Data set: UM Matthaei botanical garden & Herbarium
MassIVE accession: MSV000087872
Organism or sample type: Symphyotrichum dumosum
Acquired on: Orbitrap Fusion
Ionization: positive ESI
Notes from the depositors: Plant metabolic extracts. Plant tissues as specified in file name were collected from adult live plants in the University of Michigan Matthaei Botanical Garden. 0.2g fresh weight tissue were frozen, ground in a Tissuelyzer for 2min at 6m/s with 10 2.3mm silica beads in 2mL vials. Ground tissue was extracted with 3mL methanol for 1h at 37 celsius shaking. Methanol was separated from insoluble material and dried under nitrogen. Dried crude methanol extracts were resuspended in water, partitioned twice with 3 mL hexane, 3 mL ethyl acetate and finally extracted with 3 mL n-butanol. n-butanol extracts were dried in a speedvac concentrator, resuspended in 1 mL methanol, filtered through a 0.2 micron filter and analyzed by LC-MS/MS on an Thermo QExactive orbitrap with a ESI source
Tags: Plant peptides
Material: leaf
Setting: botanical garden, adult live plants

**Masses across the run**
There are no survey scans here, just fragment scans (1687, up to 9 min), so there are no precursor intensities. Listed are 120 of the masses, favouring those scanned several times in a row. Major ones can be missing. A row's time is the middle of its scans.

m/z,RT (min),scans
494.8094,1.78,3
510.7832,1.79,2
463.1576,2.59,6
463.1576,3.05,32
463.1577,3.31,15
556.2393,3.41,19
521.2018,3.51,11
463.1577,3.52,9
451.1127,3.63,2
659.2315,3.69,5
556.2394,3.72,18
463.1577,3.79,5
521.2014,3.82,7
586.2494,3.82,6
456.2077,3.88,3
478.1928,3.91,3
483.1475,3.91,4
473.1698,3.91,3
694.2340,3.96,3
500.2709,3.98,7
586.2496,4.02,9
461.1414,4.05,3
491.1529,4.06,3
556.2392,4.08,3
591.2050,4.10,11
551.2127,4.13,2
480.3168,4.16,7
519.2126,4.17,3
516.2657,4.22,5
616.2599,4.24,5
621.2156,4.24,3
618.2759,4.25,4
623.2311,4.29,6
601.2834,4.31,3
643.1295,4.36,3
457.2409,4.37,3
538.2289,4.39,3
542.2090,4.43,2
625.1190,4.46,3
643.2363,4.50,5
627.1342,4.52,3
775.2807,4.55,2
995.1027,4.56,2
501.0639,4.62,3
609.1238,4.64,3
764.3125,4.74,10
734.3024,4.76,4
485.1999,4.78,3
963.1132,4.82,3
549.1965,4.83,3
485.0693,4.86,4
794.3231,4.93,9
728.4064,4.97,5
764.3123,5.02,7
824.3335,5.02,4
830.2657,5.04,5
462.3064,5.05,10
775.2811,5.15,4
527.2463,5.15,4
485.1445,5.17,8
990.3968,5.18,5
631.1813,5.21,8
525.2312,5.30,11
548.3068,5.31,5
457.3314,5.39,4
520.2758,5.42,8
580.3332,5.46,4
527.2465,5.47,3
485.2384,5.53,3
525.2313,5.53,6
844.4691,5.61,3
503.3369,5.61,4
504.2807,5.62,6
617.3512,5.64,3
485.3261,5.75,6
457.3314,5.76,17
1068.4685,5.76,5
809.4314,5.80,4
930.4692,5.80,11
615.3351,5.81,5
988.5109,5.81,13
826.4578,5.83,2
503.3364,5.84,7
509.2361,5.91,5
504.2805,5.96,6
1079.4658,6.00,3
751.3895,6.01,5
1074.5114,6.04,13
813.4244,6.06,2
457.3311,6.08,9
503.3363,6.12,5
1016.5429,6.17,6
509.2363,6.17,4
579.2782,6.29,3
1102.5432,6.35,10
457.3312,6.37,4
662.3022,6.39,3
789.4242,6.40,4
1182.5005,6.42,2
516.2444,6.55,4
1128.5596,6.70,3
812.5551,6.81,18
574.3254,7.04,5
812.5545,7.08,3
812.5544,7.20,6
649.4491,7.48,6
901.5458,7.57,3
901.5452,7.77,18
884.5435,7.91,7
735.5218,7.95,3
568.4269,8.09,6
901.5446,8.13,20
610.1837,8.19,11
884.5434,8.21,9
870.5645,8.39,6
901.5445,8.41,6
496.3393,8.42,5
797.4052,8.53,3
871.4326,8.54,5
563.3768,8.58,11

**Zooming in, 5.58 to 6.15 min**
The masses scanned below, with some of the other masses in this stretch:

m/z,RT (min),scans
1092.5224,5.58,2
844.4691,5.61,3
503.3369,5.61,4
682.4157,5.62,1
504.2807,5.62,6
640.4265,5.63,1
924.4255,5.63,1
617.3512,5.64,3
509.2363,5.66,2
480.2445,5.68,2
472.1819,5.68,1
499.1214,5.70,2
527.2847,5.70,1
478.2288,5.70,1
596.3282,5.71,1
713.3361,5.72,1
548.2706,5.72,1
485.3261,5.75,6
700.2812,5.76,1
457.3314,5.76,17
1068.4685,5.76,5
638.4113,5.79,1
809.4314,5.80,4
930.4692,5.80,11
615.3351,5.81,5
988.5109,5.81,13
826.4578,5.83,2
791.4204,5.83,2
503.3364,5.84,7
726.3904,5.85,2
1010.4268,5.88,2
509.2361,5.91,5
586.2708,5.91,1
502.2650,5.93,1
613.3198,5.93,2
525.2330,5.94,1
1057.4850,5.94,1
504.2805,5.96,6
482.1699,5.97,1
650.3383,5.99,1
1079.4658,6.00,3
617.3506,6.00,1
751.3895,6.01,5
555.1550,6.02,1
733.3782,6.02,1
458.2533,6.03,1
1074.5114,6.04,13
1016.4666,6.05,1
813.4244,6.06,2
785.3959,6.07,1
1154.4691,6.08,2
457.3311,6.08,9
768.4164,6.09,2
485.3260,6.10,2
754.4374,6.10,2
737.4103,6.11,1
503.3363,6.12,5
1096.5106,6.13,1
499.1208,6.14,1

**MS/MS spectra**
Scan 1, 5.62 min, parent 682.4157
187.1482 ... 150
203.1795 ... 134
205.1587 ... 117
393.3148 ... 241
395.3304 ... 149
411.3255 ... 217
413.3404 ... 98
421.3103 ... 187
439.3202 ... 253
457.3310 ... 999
[M+NH4]+ of C36H56O11; a weak lead is CC1(C)CCC2(C(=O)OC3OC(CO)C(O)C(O)C3O)CCC3(C)C(=CCC4C5(C)CC(O)C(O)C(C)(C(=O)O)C5CCC43C)C2C1 or something close to it.
Annotated peaks: 457.3310 C29H45O4+ | 439.3202 C29H43O3+ | 413.3404 C28H45O2+ | 411.3255 C28H43O2+ | 395.3304 C28H43O+ | 393.3148 C28H41O+ | 205.1587 C14H21O+ | 203.1795 C15H23+ | 187.1482 C14H19+

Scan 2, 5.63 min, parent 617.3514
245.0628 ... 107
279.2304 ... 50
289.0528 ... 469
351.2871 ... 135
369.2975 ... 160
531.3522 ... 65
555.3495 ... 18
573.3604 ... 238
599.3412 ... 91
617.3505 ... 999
Likely formula C29H54O12 ([M+Na]+, ion C29H54NaO12+).
Annotated peaks: 617.3505 C29H54NaO12+ (precursor) | 599.3412 C29H52NaO11+ loss of H2O | 573.3604 C28H54NaO10+ loss of CO2 | 369.2975 C20H42NaO4+ | 351.2871 C20H40NaO3+ | 289.0528 C9H14NaO9+ | 279.2304 C16H32NaO2+ | 245.0628 C8H14NaO7+

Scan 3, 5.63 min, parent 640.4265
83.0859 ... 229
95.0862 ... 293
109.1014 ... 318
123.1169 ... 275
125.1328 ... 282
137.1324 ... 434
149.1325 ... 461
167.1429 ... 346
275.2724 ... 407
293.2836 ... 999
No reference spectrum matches. Tentative formulas, best first: C31H62NO12+, score 0.71. If right, neutral C31H58O12, [M+NH4]+. Assuming C31H62NO12+: peaks explained: 293.2836 C20H37O+, 275.2724 C20H35+, 167.1429 C11H19O+, 149.1325 C11H17+, 137.1324 C10H17+, 125.1328 C9H17+, 123.1169 C9H15+, 109.1014 C8H13+, 95.0862 C7H11+, 83.0859 C6H11+.

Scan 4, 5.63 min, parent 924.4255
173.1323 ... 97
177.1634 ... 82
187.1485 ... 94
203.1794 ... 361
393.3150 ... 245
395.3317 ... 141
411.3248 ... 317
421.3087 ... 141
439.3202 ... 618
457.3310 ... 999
Likely formula C42H66O19S ([M+NH4]+, ion C42H70NO19S+).
Annotated peaks: 457.3310 C29H45O4+ | 439.3202 C29H43O3+ | 421.3087 C29H41O2+ | 411.3248 C28H43O2+ | 395.3317 C28H43O+ | 393.3150 C28H41O+ | 203.1794 C15H23+ | 187.1485 C14H19+ | 177.1634 C13H21+ | 173.1323 C13H17+

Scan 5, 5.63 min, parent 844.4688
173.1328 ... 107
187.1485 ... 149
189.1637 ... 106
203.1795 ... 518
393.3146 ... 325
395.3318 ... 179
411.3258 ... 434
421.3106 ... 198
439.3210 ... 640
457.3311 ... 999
[M+NH4]+ of C42H66O16; probably 3-Glu-28-Glu Medicagenic acid (NMR), CC1(C)CCC2(C(=O)OC3OC(CO)C(O)C(O)C3O)CCC3(C)C(=CCC4C5(C)CC(O)C(OC6OC(CO)C(O)C(O)C6O)C(C)(C(=O)O)C5CCC43C)C2C1 or a near isomer.
Annotated peaks: 457.3311 C29H45O4+ | 439.3210 C29H43O3+ | 421.3106 C29H41O2+ | 411.3258 C28H43O2+ | 395.3318 C28H43O+ | 393.3146 C28H41O+ | 203.1795 C15H23+ | 189.1637 C14H21+ | 187.1485 C14H19+ | 173.1328 C13H17+

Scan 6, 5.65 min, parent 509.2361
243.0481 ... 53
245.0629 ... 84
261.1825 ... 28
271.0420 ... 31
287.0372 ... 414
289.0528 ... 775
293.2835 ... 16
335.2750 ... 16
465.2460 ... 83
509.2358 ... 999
Likely formula C24H38O10 ([M+Na]+, ion C24H38NaO10+).
Annotated peaks: 509.2358 C24H38NaO10+ (precursor) | 465.2460 C23H38NaO8+ loss of CO2 | 289.0528 C9H14NaO9+ | 287.0372 C9H12NaO9+ | 271.0420 C9H12NaO8+ | 245.0629 C8H14NaO7+ | 243.0481 C8H12NaO7+

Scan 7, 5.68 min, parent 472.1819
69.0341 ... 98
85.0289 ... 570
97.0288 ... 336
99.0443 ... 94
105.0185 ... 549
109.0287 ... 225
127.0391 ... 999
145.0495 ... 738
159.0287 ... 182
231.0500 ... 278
Likely formula C21H26O11 ([M+NH4]+, ion C21H30NO11+).
Annotated peaks: 231.0500 C9H11O7+ | 159.0287 C6H7O5+ | 145.0495 C6H9O4+ | 127.0391 C6H7O3+ | 109.0287 C6H5O2+ | 105.0185 C3H5O4+ | 99.0443 C5H7O2+ | 97.0288 C5H5O2+ | 85.0289 C4H5O2+ | 69.0341 C4H5O+

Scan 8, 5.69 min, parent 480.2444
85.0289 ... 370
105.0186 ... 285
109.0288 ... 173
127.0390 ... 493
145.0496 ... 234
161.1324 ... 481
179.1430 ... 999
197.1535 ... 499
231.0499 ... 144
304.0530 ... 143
Likely formula C21H34O11 ([M+NH4]+, ion C21H38NO11+).
Annotated peaks: 231.0499 C9H11O7+ | 197.1535 C12H21O2+ | 179.1430 C12H19O+ | 161.1324 C12H17+ | 145.0496 C6H9O4+ | 127.0390 C6H7O3+ | 109.0288 C6H5O2+ | 105.0186 C3H5O4+ | 85.0289 C4H5O2+

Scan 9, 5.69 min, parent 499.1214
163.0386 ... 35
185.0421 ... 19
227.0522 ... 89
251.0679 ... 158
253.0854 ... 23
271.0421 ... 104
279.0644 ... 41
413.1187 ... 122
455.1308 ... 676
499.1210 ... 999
Likely formula C23H24O11 ([M+Na]+, ion C23H24NaO11+).
Annotated peaks: 499.1210 C23H24NaO11+ (precursor) | 455.1308 C22H24NaO9+ loss of CO2 | 271.0421 C9H12NaO8+ | 251.0679 C14H12NaO3+ | 227.0522 C8H12NaO6+ | 163.0386 C9H7O3+
Possible structures for C23H24O11 [M+Na]+ (probability): O=C(O)CC(=O)OCC1OC(Oc2ccccc2COC(=O)c2ccccc2)C(O)C(O)C1O (in silico) (0.20) | something else (0.80)

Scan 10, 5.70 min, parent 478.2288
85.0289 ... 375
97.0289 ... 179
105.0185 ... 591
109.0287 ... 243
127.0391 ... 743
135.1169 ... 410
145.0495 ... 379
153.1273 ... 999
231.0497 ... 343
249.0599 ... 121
Likely formula C21H32O11 ([M+NH4]+, ion C21H36NO11+).
Annotated peaks: 249.0599 C9H13O8+ | 231.0497 C9H11O7+ | 153.1273 C10H17O+ | 145.0495 C6H9O4+ | 135.1169 C10H15+ | 127.0391 C6H7O3+ | 109.0287 C6H5O2+ | 105.0185 C3H5O4+ | 97.0289 C5H5O2+ | 85.0289 C4H5O2+

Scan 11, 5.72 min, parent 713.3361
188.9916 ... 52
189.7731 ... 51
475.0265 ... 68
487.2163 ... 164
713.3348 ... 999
The ion is C35H53O15+. This scan alone may not settle the call.

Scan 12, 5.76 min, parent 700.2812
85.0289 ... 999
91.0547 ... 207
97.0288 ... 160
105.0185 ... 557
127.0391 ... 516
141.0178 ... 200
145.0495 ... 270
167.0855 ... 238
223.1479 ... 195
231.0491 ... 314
Best ion formula, uncertain: C32H46NO16+.
Annotated peaks: 231.0491 C9H11O7+ | 223.1479 C17H19+ | 167.0855 C13H11+ | 145.0495 C6H9O4+ | 141.0178 C6H5O4+ | 127.0391 C6H7O3+ | 105.0185 C3H5O4+ | 97.0288 C5H5O2+ | 91.0547 C7H7+ | 85.0289 C4H5O2+

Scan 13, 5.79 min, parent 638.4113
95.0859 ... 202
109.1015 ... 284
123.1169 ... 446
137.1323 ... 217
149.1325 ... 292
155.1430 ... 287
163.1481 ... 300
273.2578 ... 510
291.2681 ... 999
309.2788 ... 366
Best ion formula, uncertain: C31H60NO12+.
Annotated peaks: 309.2788 C20H37O2+ | 291.2681 C20H35O+ | 273.2578 C20H33+ | 163.1481 C12H19+ | 155.1430 C10H19O+ | 149.1325 C11H17+ | 137.1323 C10H17+ | 123.1169 C9H15+ | 109.1015 C8H13+ | 95.0859 C7H11+

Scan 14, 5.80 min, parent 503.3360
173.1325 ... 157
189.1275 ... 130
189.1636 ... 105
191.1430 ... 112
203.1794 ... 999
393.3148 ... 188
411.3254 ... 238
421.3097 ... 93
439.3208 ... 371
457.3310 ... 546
Tentatively Medicagenic acid, CC1(C)CCC2(C(=O)O)CCC3(C)C(=CCC4C5(C)CC(O)C(O)C(C)(C(=O)O)C5CCC43C)C2C1 (C30H46O6, [M+H]+).
Annotated peaks: 457.3310 C29H45O4+ loss of CH2O2 | 439.3208 C29H43O3+ loss of CH2O2 + H2O | 421.3097 C29H41O2+ | 411.3254 C28H43O2+ loss of C2H4O4 | 393.3148 C28H41O+ loss of C2H6O5 | 203.1794 C15H23+ | 191.1430 C13H19O+ | 189.1636 C14H21+ | 189.1275 C13H17O+ | 173.1325 C13H17+
Possible structures for C30H46O6 [M+H]+ (probability): Medicagenic acid, CC1(C)CCC2(C(=O)O)CCC3(C)C(=CCC4C5(C)CC(O)C(O)C(C)(C(=O)O)C5CCC43C)C2C1 (0.61) | something else (0.39)

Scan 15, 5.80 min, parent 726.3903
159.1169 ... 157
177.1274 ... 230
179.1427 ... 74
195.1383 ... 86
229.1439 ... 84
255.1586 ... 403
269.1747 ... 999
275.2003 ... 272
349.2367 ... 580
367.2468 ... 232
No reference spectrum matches. Tentative formulas, best first: C33H60NO16+, score 0.83. If right, neutral C33H56O16, [M+NH4]+. Assuming C33H60NO16+: assigned product ions: 367.2468 C21H35O5+, 349.2367 C21H33O4+, 275.2003 C18H27O2+, 269.1747 C15H25O4+, 255.1586 C14H23O4+, 229.1439 C12H21O4+, 195.1383 C12H19O2+, 179.1427 C12H19O+, 177.1274 C12H17O+, 159.1169 C12H15+.

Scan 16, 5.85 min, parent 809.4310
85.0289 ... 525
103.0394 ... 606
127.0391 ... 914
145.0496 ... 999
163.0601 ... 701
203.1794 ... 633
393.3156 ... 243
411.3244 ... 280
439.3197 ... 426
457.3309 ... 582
Likely formula C42H64O15 ([M+H]+, ion C42H65O15+).
Annotated peaks: 457.3309 C29H45O4+ | 439.3197 C29H43O3+ | 411.3244 C28H43O2+ | 393.3156 C28H41O+ | 203.1794 C15H23+ | 163.0601 C6H11O5+ | 145.0496 C6H9O4+ | 127.0391 C6H7O3+ | 103.0394 C4H7O3+ | 85.0289 C4H5O2+

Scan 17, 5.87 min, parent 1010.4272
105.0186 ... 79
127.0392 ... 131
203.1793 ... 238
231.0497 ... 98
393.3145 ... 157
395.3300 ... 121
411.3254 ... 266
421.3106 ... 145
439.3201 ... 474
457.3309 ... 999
Likely formula C45H68O22S ([M+NH4]+, ion C45H72NO22S+).
Annotated peaks: 457.3309 C29H45O4+ | 439.3201 C29H43O3+ | 421.3106 C29H41O2+ | 411.3254 C28H43O2+ | 395.3300 C28H43O+ | 393.3145 C28H41O+ | 231.0497 C9H11O7+ | 203.1793 C15H23+ | 127.0392 C6H7O3+ | 105.0186 C3H5O4+

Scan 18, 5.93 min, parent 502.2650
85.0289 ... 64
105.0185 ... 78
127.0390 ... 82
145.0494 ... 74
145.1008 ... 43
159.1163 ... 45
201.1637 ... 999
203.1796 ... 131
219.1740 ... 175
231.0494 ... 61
Likely formula C24H36O10 ([M+NH4]+, ion C24H40NO10+).
Annotated peaks: 231.0494 C9H11O7+ | 219.1740 C15H23O+ | 203.1796 C15H23+ | 201.1637 C15H21+ | 159.1163 C12H15+ | 145.1008 C11H13+ | 145.0494 C6H9O4+ | 127.0390 C6H7O3+ | 105.0185 C3H5O4+ | 85.0289 C4H5O2+

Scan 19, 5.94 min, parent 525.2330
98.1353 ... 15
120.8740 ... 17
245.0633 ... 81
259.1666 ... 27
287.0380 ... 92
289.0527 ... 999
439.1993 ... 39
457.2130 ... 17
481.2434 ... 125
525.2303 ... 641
Likely formula C24H38O11 ([M+Na]+, ion C24H38NaO11+).
Annotated peaks: 525.2303 C24H38NaO11+ (precursor) | 481.2434 C23H38NaO9+ loss of CO2 | 289.0527 C9H14NaO9+ | 287.0380 C9H12NaO9+ | 245.0633 C8H14NaO7+

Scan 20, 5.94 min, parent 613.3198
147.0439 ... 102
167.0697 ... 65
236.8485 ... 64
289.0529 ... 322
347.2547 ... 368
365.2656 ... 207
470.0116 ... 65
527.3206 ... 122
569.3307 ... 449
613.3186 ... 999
Likely formula C29H50O12 ([M+Na]+, ion C29H50NaO12+).
Annotated peaks: 613.3186 C29H50NaO12+ (precursor) | 569.3307 C28H50NaO10+ loss of CO2 | 527.3206 C26H48NaO9+ loss of C3H2O3 | 365.2656 C20H38NaO4+ | 347.2547 C20H36NaO3+ | 289.0529 C9H14NaO9+ | 167.0697 C9H11O3+ | 147.0439 C9H7O2+

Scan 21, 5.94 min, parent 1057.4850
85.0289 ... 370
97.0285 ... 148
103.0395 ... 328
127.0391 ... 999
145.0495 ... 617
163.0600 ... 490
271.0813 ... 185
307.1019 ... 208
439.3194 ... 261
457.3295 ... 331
Best ion formula, uncertain: C51H77O23+.
Annotated peaks: 457.3295 C29H45O4+ | 439.3194 C29H43O3+ | 307.1019 C12H19O9+ | 271.0813 C12H15O7+ | 163.0600 C6H11O5+ | 145.0495 C6H9O4+ | 127.0391 C6H7O3+ | 103.0395 C4H7O3+ | 97.0285 C5H5O2+ | 85.0289 C4H5O2+

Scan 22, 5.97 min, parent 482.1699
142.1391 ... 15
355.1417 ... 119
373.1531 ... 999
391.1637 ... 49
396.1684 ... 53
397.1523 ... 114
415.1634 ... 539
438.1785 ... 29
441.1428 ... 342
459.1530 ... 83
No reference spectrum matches. Tentative formulas, best first: C19H32NO11S+, score 0.17.

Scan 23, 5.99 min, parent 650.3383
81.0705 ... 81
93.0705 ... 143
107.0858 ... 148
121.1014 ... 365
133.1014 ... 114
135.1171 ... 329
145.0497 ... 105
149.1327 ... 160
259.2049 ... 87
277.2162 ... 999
Best ion formula, uncertain: C30H52NO14+.
Annotated peaks: 277.2162 C18H29O2+ | 259.2049 C18H27O+ | 149.1327 C11H17+ | 145.0497 C6H9O4+ | 135.1171 C10H15+ | 133.1014 C10H13+ | 121.1014 C9H13+ | 107.0858 C8H11+ | 93.0705 C7H9+ | 81.0705 C6H9+

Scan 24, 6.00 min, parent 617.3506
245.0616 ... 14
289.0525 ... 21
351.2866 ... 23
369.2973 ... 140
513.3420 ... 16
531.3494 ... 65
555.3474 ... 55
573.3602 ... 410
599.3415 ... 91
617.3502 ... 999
Likely formula C29H54O12 ([M+Na]+, ion C29H54NaO12+).
Annotated peaks: 617.3502 C29H54NaO12+ (precursor) | 599.3415 C29H52NaO11+ loss of H2O | 573.3602 C28H54NaO10+ loss of CO2 | 531.3494 C26H52NaO9+ loss of C3H2O3 | 369.2973 C20H42NaO4+ | 351.2866 C20H40NaO3+ | 289.0525 C9H14NaO9+

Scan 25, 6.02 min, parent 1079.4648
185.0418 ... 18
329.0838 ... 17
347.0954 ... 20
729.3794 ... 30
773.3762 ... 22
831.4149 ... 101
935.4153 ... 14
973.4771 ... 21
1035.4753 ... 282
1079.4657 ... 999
Likely formula C51H76O23 ([M+Na]+, ion C51H76NaO23+). Class: Prenol lipids.
Annotated peaks: 1079.4657 C51H76NaO23+ (precursor) | 1035.4753 C50H76NaO21+ loss of CO2 | 973.4771 C49H74NaO18+ loss of C2H2O5 | 347.0954 C12H20NaO10+ | 329.0838 C12H18NaO9+ | 185.0418 C6H10NaO5+

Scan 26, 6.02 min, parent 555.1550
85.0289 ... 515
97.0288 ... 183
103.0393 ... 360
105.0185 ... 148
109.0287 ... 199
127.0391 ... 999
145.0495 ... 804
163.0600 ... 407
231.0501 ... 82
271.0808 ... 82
Best ion formula, uncertain: C21H31O17+.
Annotated peaks: 271.0808 C12H15O7+ | 231.0501 C9H11O7+ | 163.0600 C6H11O5+ | 145.0495 C6H9O4+ | 127.0391 C6H7O3+ | 109.0287 C6H5O2+ | 105.0185 C3H5O4+ | 103.0393 C4H7O3+ | 97.0288 C5H5O2+ | 85.0289 C4H5O2+

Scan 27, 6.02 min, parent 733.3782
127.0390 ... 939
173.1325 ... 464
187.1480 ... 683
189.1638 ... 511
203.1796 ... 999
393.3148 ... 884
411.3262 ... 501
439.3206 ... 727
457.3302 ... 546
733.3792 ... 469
Best ion formula, uncertain: C39H57O13+. This ion alone may not settle the call.
Annotated peaks: 733.3792 C39H57O13+ (precursor) | 457.3302 C29H45O4+ | 439.3206 C29H43O3+ | 411.3262 C28H43O2+ | 393.3148 C28H41O+ | 203.1796 C15H23+ | 189.1638 C14H21+ | 187.1480 C14H19+ | 173.1325 C13H17+ | 127.0390 C6H7O3+

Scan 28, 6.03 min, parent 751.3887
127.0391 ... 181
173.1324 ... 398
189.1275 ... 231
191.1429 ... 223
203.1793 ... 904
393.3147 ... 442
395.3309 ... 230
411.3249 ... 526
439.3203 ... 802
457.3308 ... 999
[M+H]+ of C39H58O14; probably CC1(C)CCC2(C(=O)O)CCC3(C)C(=CCC4C5(C)CC(O)C(O)C(C)(C(=O)OC6OC(COC(=O)CC(=O)O)C(O)C(O)C6O)C5CCC43C)C2C1 or a near isomer.
Annotated peaks: 457.3308 C29H45O4+ | 439.3203 C29H43O3+ | 411.3249 C28H43O2+ | 395.3309 C28H43O+ | 393.3147 C28H41O+ | 203.1793 C15H23+ | 191.1429 C13H19O+ | 189.1275 C13H17O+ | 173.1324 C13H17+ | 127.0391 C6H7O3+
Possible structures for C39H58O14 [M+H]+ (probability): CC1(C)CCC2(C(=O)O)CCC3(C)C(=CCC4C5(C)CC(O)C(O)C(C)(C(=O)OC6OC(COC(=O)CC(=O)O)C(O)C(O)C6O)C5CCC43C)C2C1 (0.42) | something else (0.58)

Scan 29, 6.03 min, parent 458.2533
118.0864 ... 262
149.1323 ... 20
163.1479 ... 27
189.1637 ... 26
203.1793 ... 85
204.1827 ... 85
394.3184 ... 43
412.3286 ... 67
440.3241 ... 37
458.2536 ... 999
Best ion formula, uncertain: C26H36NO6+. This scan alone may not settle the call.
Annotated peaks: 458.2536 C26H36NO6+ (precursor) | 203.1793 C15H23+ | 189.1637 C14H21+ | 163.1479 C12H19+ | 149.1323 C11H17+ | 118.0864 C5H12NO2+

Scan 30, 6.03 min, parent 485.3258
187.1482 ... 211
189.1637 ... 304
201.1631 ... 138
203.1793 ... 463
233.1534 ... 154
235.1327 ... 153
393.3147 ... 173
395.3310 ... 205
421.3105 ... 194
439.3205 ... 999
The ion is C30H45O5+. Possibly formed in the source.
Annotated peaks: 439.3205 C29H43O3+ loss of CH2O2 | 421.3105 C29H41O2+ loss of CH2O2 + H2O | 395.3310 C28H43O+ loss of C2H2O4 | 393.3147 C28H41O+ loss of C2H4O4 | 235.1327 C14H19O3+ | 233.1534 C15H21O2+ | 203.1793 C15H23+ | 201.1631 C15H21+ | 189.1637 C14H21+ | 187.1482 C14H19+

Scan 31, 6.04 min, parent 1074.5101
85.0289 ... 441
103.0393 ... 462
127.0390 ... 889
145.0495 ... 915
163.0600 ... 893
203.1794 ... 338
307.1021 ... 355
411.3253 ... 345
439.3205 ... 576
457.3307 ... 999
Elutes with scan 25, and the two masses fit one molecule, C51H76O23, as [M+Na]+ there and [M+NH4]+ here. That would make the ion C51H80NO23+.
Annotated peaks: 457.3307 C29H45O4+ | 439.3205 C29H43O3+ | 411.3253 C28H43O2+ | 307.1021 C12H19O9+ | 203.1794 C15H23+ | 163.0600 C6H11O5+ | 145.0495 C6H9O4+ | 127.0390 C6H7O3+ | 103.0393 C4H7O3+ | 85.0289 C4H5O2+

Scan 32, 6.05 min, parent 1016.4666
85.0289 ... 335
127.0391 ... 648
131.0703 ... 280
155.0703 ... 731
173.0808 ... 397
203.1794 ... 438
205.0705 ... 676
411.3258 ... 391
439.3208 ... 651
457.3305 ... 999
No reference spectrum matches. Formula: undetermined. By mass alone: 127.0391 C6H7O3+, 85.0289 C4H5O2+.

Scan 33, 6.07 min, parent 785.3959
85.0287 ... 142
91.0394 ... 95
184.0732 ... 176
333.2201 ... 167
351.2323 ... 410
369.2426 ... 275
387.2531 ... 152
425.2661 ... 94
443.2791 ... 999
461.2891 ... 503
Best ion formula, uncertain: C39H61O16+.
Annotated peaks: 461.2891 C27H41O6+ | 443.2791 C27H39O5+ | 387.2531 C24H35O4+ | 369.2426 C24H33O3+ | 351.2323 C24H31O2+ | 333.2201 C24H29O+ | 91.0394 C3H7O3+ | 85.0287 C4H5O2+

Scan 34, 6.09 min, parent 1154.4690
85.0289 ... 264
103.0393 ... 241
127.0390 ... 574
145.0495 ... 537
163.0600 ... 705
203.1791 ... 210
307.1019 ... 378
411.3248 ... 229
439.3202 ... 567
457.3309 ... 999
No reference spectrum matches. Formula: undetermined. By mass alone: 103.0393 C4H7O3+, 85.0289 C4H5O2+.

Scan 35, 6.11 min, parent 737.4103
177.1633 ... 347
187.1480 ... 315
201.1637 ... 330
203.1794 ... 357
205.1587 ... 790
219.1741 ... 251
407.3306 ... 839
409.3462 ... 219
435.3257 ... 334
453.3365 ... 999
Likely formula C39H60O13 ([M+H]+, ion C39H61O13+).
Annotated peaks: 453.3365 C30H45O3+ | 435.3257 C30H43O2+ | 409.3462 C29H45O+ | 407.3306 C29H43O+ | 219.1741 C15H23O+ | 205.1587 C14H21O+ | 203.1794 C15H23+ | 201.1637 C15H21+ | 187.1480 C14H19+ | 177.1633 C13H21+

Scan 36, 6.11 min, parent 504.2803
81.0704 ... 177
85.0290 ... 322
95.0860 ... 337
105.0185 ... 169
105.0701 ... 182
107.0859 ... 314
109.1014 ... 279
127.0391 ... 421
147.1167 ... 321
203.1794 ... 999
Likely formula C24H38O10 ([M+NH4]+, ion C24H42NO10+).
Annotated peaks: 203.1794 C15H23+ | 147.1167 C11H15+ | 127.0391 C6H7O3+ | 109.1014 C8H13+ | 107.0859 C8H11+ | 105.0701 C8H9+ | 105.0185 C3H5O4+ | 95.0860 C7H11+ | 85.0290 C4H5O2+ | 81.0704 C6H9+

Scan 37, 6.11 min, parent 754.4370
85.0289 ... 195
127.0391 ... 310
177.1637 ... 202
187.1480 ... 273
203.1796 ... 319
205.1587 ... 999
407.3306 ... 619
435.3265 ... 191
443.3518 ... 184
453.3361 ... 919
Comes out with scan 35, and together they fit one molecule, C39H60O13, as [M+H]+ there and [M+NH4]+ here. So this ion is probably C39H64NO13+.
Annotated peaks: 453.3361 C30H45O3+ | 443.3518 C29H47O3+ | 435.3265 C30H43O2+ | 407.3306 C29H43O+ | 205.1587 C14H21O+ | 203.1796 C15H23+ | 187.1480 C14H19+ | 177.1637 C13H21+ | 127.0391 C6H7O3+ | 85.0289 C4H5O2+

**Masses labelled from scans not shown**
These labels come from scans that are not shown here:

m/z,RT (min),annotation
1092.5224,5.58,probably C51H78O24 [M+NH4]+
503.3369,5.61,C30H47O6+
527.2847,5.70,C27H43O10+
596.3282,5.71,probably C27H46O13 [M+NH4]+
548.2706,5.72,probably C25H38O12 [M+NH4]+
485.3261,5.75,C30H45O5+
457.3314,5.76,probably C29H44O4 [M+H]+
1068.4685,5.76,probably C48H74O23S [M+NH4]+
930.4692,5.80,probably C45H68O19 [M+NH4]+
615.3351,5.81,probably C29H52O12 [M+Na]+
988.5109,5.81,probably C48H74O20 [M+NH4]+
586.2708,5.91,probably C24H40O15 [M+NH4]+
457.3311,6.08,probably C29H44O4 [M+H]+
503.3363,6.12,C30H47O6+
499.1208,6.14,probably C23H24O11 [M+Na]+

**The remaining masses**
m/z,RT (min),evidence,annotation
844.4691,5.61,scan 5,"likely 3-Glu-28-Glu Medicagenic acid (NMR) or an isomer, C42H66O16 [M+NH4]+"
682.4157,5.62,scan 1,"tentatively CC1(C)CCC2(C(=O)OC3OC(CO)C(O)C(O)C3O)CCC3(C)C(=CCC4C5(C)CC(O)C(O)C(C)(C(=O)O)C5CCC43C)C2C1 or an isomer, C36H56O11 [M+NH4]+"
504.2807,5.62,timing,probably [M+NH4]+ of the molecule that gives 509.2363 (C24H38O10)
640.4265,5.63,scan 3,unlabelled
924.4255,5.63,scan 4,probably C42H66O19S [M+NH4]+
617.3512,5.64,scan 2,probably C29H54O12 [M+Na]+
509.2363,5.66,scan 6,probably C24H38O10 [M+Na]+
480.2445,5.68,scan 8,probably C21H34O11 [M+NH4]+
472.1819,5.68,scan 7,probably C21H26O11 [M+NH4]+
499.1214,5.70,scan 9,probably C23H24O11 [M+Na]+
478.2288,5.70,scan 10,probably C21H32O11 [M+NH4]+
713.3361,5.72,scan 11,probably C35H53O15+
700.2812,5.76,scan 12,tentatively C32H46NO16+
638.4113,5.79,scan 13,tentatively C31H60NO12+
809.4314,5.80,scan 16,probably C42H64O15 [M+H]+
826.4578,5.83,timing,probably [M+NH4]+ of the molecule that gives 809.4314 (C42H64O15)
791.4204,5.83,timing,probably [M+H-H2O]+ of the molecule that gives 809.4314 (C42H64O15)
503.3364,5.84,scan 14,"tentatively Medicagenic acid, C30H46O6 [M+H]+"
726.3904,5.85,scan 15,unlabelled
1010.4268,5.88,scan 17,probably C45H68O22S [M+NH4]+
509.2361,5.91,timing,probably [M+Na]+ of the molecule that gives 504.2805 (C24H38O10)
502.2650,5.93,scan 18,probably C24H36O10 [M+NH4]+
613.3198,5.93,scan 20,probably C29H50O12 [M+Na]+
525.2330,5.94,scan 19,probably C24H38O11 [M+Na]+
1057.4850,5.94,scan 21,tentatively C51H77O23+
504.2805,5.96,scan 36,probably C24H38O10 [M+NH4]+
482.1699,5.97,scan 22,unlabelled
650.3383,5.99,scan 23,tentatively C30H52NO14+
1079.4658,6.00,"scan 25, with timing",probably [M+Na]+ of the molecule that gives 1074.5114 (C51H76O23)
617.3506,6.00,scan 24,probably C29H54O12 [M+Na]+
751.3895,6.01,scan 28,"likely CC1(C)CCC2(C(=O)O)CCC3(C)C(=CCC4C5(C)CC(O)C(O)C(C)(C(=O)OC6OC(COC(=O)CC(=O)O)C(O)C(O)C6O)C5CCC43C)C2C1 or an isomer, C39H58O14 [M+H]+"
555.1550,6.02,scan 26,tentatively C21H31O17+
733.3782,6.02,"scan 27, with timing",probably [M+H-H2O]+ of the molecule that gives 751.3895 (C39H58O14)
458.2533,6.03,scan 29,tentatively C26H36NO6+
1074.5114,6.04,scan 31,probably C51H76O23 [M+NH4]+
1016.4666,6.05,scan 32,unlabelled
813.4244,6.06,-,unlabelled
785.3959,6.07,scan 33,tentatively C39H61O16+
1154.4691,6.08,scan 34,unlabelled
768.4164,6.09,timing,probably [M+NH4]+ of the molecule that gives 751.3895 (C39H58O14)
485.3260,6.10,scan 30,C30H45O5+
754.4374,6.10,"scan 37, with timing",probably [M+NH4]+ of the molecule that gives 737.4103 (C39H60O13)
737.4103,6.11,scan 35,probably C39H60O13 [M+H]+
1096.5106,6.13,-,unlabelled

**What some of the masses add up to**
- At 5.66 min, 2 masses probably come from one molecule, C24H38O10: 509.2363 [M+Na]+ and 504.2807 [M+NH4]+.
- At 5.80 min, 3 masses probably come from one molecule, C42H64O15: 809.4314 [M+H]+, 826.4578 [M+NH4]+ and 791.4204 [M+H-H2O]+.
- At 5.96 min, 2 masses probably come from one molecule, C24H38O10: 504.2805 [M+NH4]+ and 509.2361 [M+Na]+.
- At 6.01 min, 3 masses probably come from one molecule, likely CC1(C)CCC2(C(=O)O)CCC3(C)C(=CCC4C5(C)CC(O)C(O)C(C)(C(=O)OC6OC(COC(=O)CC(=O)O)C(O)C(O)C6O)C5CCC43C)C2C1 or an isomer (C39H58O14): 751.3895 [M+H]+, 768.4164 [M+NH4]+ and 733.3782 [M+H-H2O]+.
- At 6.04 min, 2 masses probably come from one molecule, C51H76O23: 1074.5114 [M+NH4]+ and 1079.4658 [M+Na]+.
- At 6.11 min, 2 masses probably come from one molecule, C39H60O13: 737.4103 [M+H]+ and 754.4374 [M+NH4]+.